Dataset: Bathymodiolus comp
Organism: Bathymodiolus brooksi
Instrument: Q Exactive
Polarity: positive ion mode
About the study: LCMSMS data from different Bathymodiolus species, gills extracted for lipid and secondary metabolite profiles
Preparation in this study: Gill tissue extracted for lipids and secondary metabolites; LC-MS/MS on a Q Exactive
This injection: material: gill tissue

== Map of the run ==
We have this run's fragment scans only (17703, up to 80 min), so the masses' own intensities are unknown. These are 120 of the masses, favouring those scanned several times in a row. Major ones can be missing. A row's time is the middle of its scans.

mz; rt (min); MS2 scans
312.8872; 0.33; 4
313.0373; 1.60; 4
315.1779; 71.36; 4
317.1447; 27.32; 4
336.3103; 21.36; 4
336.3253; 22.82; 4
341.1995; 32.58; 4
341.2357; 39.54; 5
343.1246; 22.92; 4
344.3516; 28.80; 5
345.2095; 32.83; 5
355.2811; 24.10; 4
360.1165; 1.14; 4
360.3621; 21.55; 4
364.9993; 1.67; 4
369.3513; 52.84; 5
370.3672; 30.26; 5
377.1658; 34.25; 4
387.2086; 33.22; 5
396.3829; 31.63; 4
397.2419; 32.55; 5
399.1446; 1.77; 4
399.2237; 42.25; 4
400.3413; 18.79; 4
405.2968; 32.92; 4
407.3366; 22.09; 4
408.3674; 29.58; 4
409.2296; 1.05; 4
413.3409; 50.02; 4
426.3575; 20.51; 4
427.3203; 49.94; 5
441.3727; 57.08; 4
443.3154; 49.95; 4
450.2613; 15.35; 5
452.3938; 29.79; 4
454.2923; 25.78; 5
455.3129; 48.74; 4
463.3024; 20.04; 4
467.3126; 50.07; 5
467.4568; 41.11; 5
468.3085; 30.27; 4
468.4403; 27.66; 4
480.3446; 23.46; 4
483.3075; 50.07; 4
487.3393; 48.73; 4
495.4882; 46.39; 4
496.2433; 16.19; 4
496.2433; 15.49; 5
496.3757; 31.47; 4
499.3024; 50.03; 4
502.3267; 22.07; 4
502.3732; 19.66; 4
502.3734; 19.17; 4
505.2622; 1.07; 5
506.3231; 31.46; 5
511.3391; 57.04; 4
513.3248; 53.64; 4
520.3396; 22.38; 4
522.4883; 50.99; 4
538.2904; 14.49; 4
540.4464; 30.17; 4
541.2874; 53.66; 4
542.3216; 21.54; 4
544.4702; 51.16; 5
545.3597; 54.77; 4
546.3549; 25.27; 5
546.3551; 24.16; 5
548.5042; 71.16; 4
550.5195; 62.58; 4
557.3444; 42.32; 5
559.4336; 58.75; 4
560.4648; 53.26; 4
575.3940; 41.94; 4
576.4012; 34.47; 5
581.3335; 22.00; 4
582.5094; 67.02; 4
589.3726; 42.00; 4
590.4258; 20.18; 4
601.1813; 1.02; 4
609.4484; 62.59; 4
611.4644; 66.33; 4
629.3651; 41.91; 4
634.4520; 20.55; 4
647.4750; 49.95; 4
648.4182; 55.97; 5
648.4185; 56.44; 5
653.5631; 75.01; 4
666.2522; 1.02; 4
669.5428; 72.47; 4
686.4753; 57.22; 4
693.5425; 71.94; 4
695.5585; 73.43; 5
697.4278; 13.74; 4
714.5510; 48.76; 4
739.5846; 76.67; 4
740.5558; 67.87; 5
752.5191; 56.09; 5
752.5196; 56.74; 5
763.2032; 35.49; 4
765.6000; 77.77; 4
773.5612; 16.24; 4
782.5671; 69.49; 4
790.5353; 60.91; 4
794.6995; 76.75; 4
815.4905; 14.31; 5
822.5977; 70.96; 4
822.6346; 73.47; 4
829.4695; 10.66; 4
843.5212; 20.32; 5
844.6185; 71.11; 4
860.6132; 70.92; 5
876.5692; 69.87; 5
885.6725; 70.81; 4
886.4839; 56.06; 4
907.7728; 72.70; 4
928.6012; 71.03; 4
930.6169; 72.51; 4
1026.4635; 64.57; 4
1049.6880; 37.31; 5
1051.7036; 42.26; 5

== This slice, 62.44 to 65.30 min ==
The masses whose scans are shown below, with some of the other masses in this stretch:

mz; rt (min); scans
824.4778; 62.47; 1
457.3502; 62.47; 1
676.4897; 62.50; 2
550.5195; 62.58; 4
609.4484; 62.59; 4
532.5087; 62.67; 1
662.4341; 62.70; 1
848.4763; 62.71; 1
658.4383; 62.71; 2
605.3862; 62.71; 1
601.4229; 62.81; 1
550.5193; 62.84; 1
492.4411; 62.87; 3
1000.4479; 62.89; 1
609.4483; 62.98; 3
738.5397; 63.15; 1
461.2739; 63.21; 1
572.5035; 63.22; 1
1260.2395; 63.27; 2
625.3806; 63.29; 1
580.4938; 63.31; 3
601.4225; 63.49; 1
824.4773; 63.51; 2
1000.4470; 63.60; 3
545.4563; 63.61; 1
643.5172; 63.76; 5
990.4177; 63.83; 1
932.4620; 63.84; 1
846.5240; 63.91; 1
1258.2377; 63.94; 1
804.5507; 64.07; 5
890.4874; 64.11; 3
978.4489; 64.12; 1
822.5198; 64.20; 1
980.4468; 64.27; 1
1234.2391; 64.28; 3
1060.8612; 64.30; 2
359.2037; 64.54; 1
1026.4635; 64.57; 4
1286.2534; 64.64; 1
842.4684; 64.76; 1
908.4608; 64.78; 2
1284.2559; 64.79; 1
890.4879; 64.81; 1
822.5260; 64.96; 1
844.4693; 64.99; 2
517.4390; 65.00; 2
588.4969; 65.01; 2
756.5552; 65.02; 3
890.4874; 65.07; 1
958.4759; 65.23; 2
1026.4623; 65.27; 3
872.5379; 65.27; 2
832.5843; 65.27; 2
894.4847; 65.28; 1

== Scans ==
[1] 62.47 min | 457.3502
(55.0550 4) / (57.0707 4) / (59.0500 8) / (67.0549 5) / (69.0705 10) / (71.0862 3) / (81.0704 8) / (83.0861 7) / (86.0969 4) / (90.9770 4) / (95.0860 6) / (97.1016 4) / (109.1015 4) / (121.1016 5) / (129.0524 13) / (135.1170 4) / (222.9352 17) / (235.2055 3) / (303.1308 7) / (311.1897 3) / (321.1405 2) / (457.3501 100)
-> By mass alone: 135.1170 C10H15+, 121.1016 C9H13+, 109.1015 C8H13+, 97.1016 C7H13+, 95.0860 C7H11+, 86.0969 C5H12N+, 83.0861 C6H11+, 81.0704 C6H9+, 71.0862 C5H11+, 69.0705 C5H9+, 67.0549 C5H7+.

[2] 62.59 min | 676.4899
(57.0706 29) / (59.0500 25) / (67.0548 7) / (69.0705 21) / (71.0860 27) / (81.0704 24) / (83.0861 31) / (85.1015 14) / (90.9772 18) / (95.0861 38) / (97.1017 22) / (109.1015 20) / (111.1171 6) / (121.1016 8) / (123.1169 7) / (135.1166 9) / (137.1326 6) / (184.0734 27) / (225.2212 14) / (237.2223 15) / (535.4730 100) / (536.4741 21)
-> Ion formula C36H71NO8P+; adduct and structure open. (p = 0.97).
Peak assignments: 535.4730 C34H63O4+; 237.2223 C16H29O+; 225.2212 C15H29O+; 184.0734 C5H15NO4P+; 137.1326 C10H17+; 135.1166 C10H15+; 123.1169 C9H15+; 121.1016 C9H13+; 111.1171 C8H15+; 109.1015 C8H13+; 97.1017 C7H13+; 95.0861 C7H11+; 85.1015 C6H13+; 83.0861 C6H11+; 81.0704 C6H9+; 71.0860 C5H11+; 69.0705 C5H9+; 67.0548 C5H7+; 59.0500 C3H7O+; 57.0706 C4H9+

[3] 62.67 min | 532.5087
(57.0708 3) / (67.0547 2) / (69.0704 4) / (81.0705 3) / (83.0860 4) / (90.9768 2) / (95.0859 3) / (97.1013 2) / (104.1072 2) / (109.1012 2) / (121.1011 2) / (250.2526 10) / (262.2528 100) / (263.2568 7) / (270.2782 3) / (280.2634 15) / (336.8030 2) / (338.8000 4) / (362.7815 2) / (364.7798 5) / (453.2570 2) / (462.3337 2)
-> C35H66NO2+; most likely C35H67NO3 as [M+H-H2O]+. No structure assigned. (p = 0.97).
Peak assignments: 280.2634 C18H34NO+; 262.2528 C18H32N+; 250.2526 C17H32N+; 69.0704 C5H9+

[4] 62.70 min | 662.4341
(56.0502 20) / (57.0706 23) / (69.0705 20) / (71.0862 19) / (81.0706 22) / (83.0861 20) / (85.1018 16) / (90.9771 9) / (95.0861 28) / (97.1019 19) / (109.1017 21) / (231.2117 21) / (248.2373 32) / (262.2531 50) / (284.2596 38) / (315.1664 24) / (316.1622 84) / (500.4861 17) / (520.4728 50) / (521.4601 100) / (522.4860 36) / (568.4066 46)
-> By mass alone: 109.1017 C8H13+, 97.1019 C7H13+, 95.0861 C7H11+, 85.1018 C6H13+, 83.0861 C6H11+, 81.0706 C6H9+, 71.0862 C5H11+, 69.0705 C5H9+.

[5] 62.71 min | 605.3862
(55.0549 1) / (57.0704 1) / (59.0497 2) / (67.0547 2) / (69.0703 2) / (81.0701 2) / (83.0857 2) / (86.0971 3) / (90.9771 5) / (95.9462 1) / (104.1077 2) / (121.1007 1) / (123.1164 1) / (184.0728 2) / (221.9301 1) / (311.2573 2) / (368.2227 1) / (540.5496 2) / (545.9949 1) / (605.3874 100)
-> By mass alone: 104.1077 C5H14NO+, 86.0971 C5H12N+, 83.0857 C6H11+, 81.0701 C6H9+, 69.0703 C5H9+, 67.0547 C5H7+, 59.0497 C3H7O+, 57.0704 C4H9+, 55.0549 C4H7+. Often a marker: 104.1077 (choline); isomers are possible.

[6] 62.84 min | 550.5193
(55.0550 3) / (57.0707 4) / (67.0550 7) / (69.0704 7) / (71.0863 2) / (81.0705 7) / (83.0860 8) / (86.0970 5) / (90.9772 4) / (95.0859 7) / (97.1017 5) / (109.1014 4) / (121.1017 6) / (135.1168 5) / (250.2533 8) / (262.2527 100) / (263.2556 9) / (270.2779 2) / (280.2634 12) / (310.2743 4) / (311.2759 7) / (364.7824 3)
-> C35H68NO3+; most likely C35H67NO3 as [M+H]+. No structure assigned. (p = 0.97).
Peak assignments: 310.2743 C19H36NO2+; 280.2634 C18H34NO+; 262.2527 C18H32N+; 250.2533 C17H32N+; 135.1168 C10H15+; 121.1017 C9H13+; 109.1014 C8H13+; 97.1017 C7H13+; 95.0859 C7H11+; 86.0970 C5H12N+; 83.0860 C6H11+; 81.0705 C6H9+; 69.0704 C5H9+; 67.0550 C5H7+

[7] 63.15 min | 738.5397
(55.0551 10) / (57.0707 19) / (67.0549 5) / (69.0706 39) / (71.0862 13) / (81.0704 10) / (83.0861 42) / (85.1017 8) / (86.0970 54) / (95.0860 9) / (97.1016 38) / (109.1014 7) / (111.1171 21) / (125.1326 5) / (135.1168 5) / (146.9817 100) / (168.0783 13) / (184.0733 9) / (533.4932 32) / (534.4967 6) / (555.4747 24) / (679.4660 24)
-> C40H78NNaO7P+; most likely C40H78NO7P as [M+Na]+. No structure assigned. (p = 0.93).
Peak assignments: 555.4747 C35H64NaO3+; 146.9817 C2H5NaO4P+; 135.1168 C10H15+; 125.1326 C9H17+; 111.1171 C8H15+; 109.1014 C8H13+; 97.1016 C7H13+; 95.0860 C7H11+; 86.0970 C5H12N+; 85.1017 C6H13+; 83.0861 C6H11+; 81.0704 C6H9+; 71.0862 C5H11+; 69.0706 C5H9+; 67.0549 C5H7+; 57.0707 C4H9+; 55.0551 C4H7+

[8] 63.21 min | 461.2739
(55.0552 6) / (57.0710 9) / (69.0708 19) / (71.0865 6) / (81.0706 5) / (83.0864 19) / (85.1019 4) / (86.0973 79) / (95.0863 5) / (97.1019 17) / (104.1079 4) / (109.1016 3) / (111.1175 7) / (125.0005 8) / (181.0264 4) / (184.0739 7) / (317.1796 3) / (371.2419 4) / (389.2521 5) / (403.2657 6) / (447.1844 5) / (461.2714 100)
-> By mass alone: 111.1175 C8H15+, 97.1019 C7H13+, 81.0706 C6H9+.

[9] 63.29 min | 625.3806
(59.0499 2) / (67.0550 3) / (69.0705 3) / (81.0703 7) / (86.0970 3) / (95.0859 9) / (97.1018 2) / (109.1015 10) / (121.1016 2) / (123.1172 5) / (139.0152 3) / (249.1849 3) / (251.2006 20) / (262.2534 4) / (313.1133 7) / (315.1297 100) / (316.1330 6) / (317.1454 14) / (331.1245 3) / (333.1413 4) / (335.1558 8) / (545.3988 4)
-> By mass alone: 109.1015 C8H13+, 95.0859 C7H11+, 81.0703 C6H9+. Formula candidates: C31H53N4O9+ 0.22.

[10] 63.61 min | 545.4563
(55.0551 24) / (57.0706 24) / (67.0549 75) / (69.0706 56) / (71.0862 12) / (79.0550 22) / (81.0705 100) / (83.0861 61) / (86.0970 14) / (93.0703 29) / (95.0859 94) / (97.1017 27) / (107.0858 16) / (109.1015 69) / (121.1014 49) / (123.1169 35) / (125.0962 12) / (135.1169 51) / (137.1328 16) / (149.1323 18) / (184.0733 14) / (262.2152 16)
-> Level 4: C35H61O4+.
Peak assignments: 149.1323 C11H17+; 137.1328 C10H17+; 135.1169 C10H15+; 125.0962 C8H13O+; 123.1169 C9H15+; 121.1014 C9H13+; 109.1015 C8H13+; 107.0858 C8H11+; 97.1017 C7H13+; 95.0859 C7H11+; 93.0703 C7H9+; 83.0861 C6H11+; 81.0705 C6H9+; 79.0550 C6H7+; 71.0862 C5H11+; 69.0706 C5H9+; 67.0549 C5H7+; 57.0706 C4H9+; 55.0551 C4H7+

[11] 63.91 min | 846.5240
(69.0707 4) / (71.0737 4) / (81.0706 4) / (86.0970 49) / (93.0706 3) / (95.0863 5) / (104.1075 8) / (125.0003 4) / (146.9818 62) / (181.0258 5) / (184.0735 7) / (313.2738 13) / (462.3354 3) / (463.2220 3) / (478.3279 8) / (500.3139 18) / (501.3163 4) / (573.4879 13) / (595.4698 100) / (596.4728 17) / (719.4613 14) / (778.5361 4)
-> By mass alone: 104.1075 C5H14NO+, 95.0863 C7H11+, 86.0970 C5H12N+.

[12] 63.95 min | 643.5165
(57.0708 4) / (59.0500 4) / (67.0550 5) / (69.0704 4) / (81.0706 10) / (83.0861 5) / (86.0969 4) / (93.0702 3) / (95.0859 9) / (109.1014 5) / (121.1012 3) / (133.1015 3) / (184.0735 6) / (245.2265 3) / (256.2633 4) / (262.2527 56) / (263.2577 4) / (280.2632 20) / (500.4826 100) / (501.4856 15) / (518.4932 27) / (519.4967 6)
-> [M+H]+ of C36H71N2O5P; a weak lead is CCCCCCCCCC=CCCC=CC(O)C(COP(=O)(O)CCN)NC(=O)CCCCCCCCCCCCCCC or something close to it. (p = 0.52). Likely class: Sphingolipids.
Chance of each structure for C36H71N2O5P [M+H]+: CCCCCCCCCC=CCCC=CC(O)C(COP(=O)(O)CCN)NC(=O)CCCCCCCCCCCCCCC (0.28); not listed (0.72)
Peak assignments: 518.4932 C34H64NO2+; 500.4826 C34H62NO+; 262.2527 C18H32N+; 184.0735 C5H15NO4P+; 109.1014 C8H13+; 95.0859 C7H11+; 83.0861 C6H11+; 81.0706 C6H9+; 67.0550 C5H7+; 59.0500 C3H7O+; 57.0708 C4H9+

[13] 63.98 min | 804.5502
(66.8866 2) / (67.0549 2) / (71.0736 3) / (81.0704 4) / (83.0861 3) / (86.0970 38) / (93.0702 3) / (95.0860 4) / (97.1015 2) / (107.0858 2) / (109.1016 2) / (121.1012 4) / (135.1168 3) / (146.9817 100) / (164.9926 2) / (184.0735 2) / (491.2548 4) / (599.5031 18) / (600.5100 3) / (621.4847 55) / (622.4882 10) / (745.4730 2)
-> A weak lead: PC 36:4, C44H80NO8P, [M+Na]+. (p = 0.59).
Peak assignments: 491.2548 C25H41NaO6P+; 146.9817 C2H5NaO4P+; 95.0860 C7H11+; 86.0970 C5H12N+

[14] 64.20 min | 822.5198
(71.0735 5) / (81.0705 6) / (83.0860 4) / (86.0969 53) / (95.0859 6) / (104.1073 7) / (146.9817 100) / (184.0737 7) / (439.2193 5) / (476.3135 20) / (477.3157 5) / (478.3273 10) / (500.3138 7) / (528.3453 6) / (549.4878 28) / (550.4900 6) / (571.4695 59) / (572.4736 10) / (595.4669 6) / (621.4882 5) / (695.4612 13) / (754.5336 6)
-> By mass alone: 104.1073 C5H14NO+, 95.0859 C7H11+, 86.0969 C5H12N+, 81.0705 C6H9+.

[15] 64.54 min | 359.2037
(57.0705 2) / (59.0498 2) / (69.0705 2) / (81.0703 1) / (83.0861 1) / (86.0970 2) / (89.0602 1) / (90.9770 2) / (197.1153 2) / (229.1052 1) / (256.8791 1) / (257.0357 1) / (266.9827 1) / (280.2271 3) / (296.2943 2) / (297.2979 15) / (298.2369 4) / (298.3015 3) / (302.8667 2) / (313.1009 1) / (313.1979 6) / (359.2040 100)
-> By mass alone: 86.0970 C5H12N+, 83.0861 C6H11+, 81.0703 C6H9+, 69.0705 C5H9+, 59.0498 C3H7O+, 57.0705 C4H9+.

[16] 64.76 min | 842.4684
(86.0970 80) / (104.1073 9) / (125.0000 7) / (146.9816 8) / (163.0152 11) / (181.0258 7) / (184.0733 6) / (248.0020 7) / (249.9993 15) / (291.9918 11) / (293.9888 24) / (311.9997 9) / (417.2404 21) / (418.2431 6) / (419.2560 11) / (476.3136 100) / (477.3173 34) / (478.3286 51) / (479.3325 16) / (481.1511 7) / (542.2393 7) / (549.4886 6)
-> By mass alone: 104.1073 C5H14NO+, 86.0970 C5H12N+.

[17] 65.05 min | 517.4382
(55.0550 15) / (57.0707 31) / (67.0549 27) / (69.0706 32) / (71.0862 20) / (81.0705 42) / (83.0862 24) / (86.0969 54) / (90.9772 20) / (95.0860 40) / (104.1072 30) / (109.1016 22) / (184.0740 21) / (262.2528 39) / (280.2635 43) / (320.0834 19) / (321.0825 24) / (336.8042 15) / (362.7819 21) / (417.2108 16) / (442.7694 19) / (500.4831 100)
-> By mass alone: 109.1016 C8H13+, 104.1072 C5H14NO+, 95.0860 C7H11+, 86.0969 C5H12N+, 83.0862 C6H11+, 81.0705 C6H9+, 71.0862 C5H11+, 69.0706 C5H9+, 67.0549 C5H7+. Often a marker: 104.1072 (choline); isomers are possible.

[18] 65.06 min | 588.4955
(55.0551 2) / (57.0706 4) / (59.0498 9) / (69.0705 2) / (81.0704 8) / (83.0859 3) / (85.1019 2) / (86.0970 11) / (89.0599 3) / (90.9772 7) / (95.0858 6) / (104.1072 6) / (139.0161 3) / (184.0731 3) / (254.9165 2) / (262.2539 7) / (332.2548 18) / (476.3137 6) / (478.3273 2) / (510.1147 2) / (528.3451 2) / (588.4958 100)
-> By mass alone: 104.1072 C5H14NO+, 95.0858 C7H11+, 89.0599 C4H9O2+, 86.0970 C5H12N+, 85.1019 C6H13+, 83.0859 C6H11+, 81.0704 C6H9+, 69.0705 C5H9+, 59.0498 C3H7O+. Often a marker: 104.1072 (choline), 89.0599 (polyethylene glycol unit); isomers are possible.

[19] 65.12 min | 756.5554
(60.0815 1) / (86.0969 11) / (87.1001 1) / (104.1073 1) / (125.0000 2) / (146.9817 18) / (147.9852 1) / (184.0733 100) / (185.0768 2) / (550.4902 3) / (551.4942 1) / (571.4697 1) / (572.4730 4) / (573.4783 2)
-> C42H79NO8P+; most likely C42H78NO8P as [M+H]+. No structure assigned. (p = 0.95).
Peak assignments: 184.0733 C5H15NO4P+; 86.0969 C5H12N+

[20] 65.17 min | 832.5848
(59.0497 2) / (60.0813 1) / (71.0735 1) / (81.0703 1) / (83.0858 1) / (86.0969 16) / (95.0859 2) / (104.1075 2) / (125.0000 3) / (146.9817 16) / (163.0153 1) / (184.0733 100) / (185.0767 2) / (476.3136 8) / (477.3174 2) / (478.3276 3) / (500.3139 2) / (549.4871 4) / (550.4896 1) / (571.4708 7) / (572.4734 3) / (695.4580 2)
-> C48H83NO8P+; most likely C48H82NO8P as [M+H]+. No structure assigned. (p = 0.95).
Peak assignments: 476.3136 C24H47NO6P+; 184.0733 C5H15NO4P+; 86.0969 C5H12N+

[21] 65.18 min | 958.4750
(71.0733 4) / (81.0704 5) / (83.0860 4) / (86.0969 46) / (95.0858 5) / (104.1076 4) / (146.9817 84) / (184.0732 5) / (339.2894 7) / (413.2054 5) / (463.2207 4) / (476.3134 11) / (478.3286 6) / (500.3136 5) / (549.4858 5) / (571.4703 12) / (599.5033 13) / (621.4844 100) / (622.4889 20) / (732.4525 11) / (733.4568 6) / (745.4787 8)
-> By mass alone: 95.0858 C7H11+, 86.0969 C5H12N+.

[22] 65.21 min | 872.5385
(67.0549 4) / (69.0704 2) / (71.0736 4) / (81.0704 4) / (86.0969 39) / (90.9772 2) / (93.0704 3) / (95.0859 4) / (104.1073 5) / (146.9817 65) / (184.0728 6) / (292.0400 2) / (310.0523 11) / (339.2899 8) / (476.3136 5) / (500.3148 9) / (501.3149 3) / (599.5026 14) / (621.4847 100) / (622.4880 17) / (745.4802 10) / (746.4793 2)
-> By mass alone: 104.1073 C5H14NO+, 86.0969 C5H12N+.

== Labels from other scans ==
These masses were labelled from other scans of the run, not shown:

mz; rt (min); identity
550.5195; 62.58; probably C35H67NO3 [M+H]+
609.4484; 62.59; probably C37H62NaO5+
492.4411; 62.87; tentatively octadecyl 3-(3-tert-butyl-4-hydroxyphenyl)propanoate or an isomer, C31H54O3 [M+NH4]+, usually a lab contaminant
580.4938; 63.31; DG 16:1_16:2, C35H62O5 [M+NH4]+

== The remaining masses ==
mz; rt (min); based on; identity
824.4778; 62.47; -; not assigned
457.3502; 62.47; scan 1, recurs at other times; not assigned (perhaps background, or a peak's tail)
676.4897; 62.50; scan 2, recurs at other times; C36H71NO8P+ (perhaps background, or a peak's tail)
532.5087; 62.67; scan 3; probably C35H67NO3 [M+H-H2O]+
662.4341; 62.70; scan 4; not assigned
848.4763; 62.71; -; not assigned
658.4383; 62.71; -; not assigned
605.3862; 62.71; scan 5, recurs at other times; not assigned (perhaps background, or a peak's tail)
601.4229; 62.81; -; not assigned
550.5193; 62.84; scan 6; probably C35H67NO3 [M+H]+
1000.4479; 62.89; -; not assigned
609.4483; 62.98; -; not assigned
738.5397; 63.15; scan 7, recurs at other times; probably C40H78NO7P [M+Na]+ (perhaps background, or a peak's tail)
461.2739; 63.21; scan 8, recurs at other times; not assigned (perhaps background, or a peak's tail)
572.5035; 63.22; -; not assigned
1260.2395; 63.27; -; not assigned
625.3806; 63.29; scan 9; not assigned
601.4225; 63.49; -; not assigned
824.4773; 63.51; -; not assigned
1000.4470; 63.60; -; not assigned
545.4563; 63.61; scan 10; C35H61O4+
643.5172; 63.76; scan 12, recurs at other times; tentatively CCCCCCCCCC=CCCC=CC(O)C(COP(=O)(O)CCN)NC(=O)CCCCCCCCCCCCCCC or an isomer, C36H71N2O5P [M+H]+ (perhaps background, or a peak's tail)
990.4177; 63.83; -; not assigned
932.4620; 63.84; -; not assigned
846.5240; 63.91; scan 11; not assigned
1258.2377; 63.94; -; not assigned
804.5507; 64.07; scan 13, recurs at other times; tentatively PC 36:4, C44H80NO8P [M+Na]+ (perhaps background, or a peak's tail)
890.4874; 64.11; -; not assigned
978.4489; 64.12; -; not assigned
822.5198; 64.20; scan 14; not assigned
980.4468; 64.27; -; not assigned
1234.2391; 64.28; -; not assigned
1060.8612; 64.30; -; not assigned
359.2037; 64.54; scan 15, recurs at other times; not assigned (perhaps background, or a peak's tail)
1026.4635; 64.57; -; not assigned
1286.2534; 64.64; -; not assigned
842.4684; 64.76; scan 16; not assigned
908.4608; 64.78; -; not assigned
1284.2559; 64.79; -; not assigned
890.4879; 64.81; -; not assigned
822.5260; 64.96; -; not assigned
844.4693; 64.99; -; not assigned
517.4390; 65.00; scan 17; not assigned
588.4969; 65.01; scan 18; not assigned
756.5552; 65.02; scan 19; probably C42H78NO8P [M+H]+
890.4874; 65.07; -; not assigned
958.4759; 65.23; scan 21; not assigned
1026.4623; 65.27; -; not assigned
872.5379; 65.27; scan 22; not assigned
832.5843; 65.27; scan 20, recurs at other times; probably C48H82NO8P [M+H]+ (perhaps background, or a peak's tail)
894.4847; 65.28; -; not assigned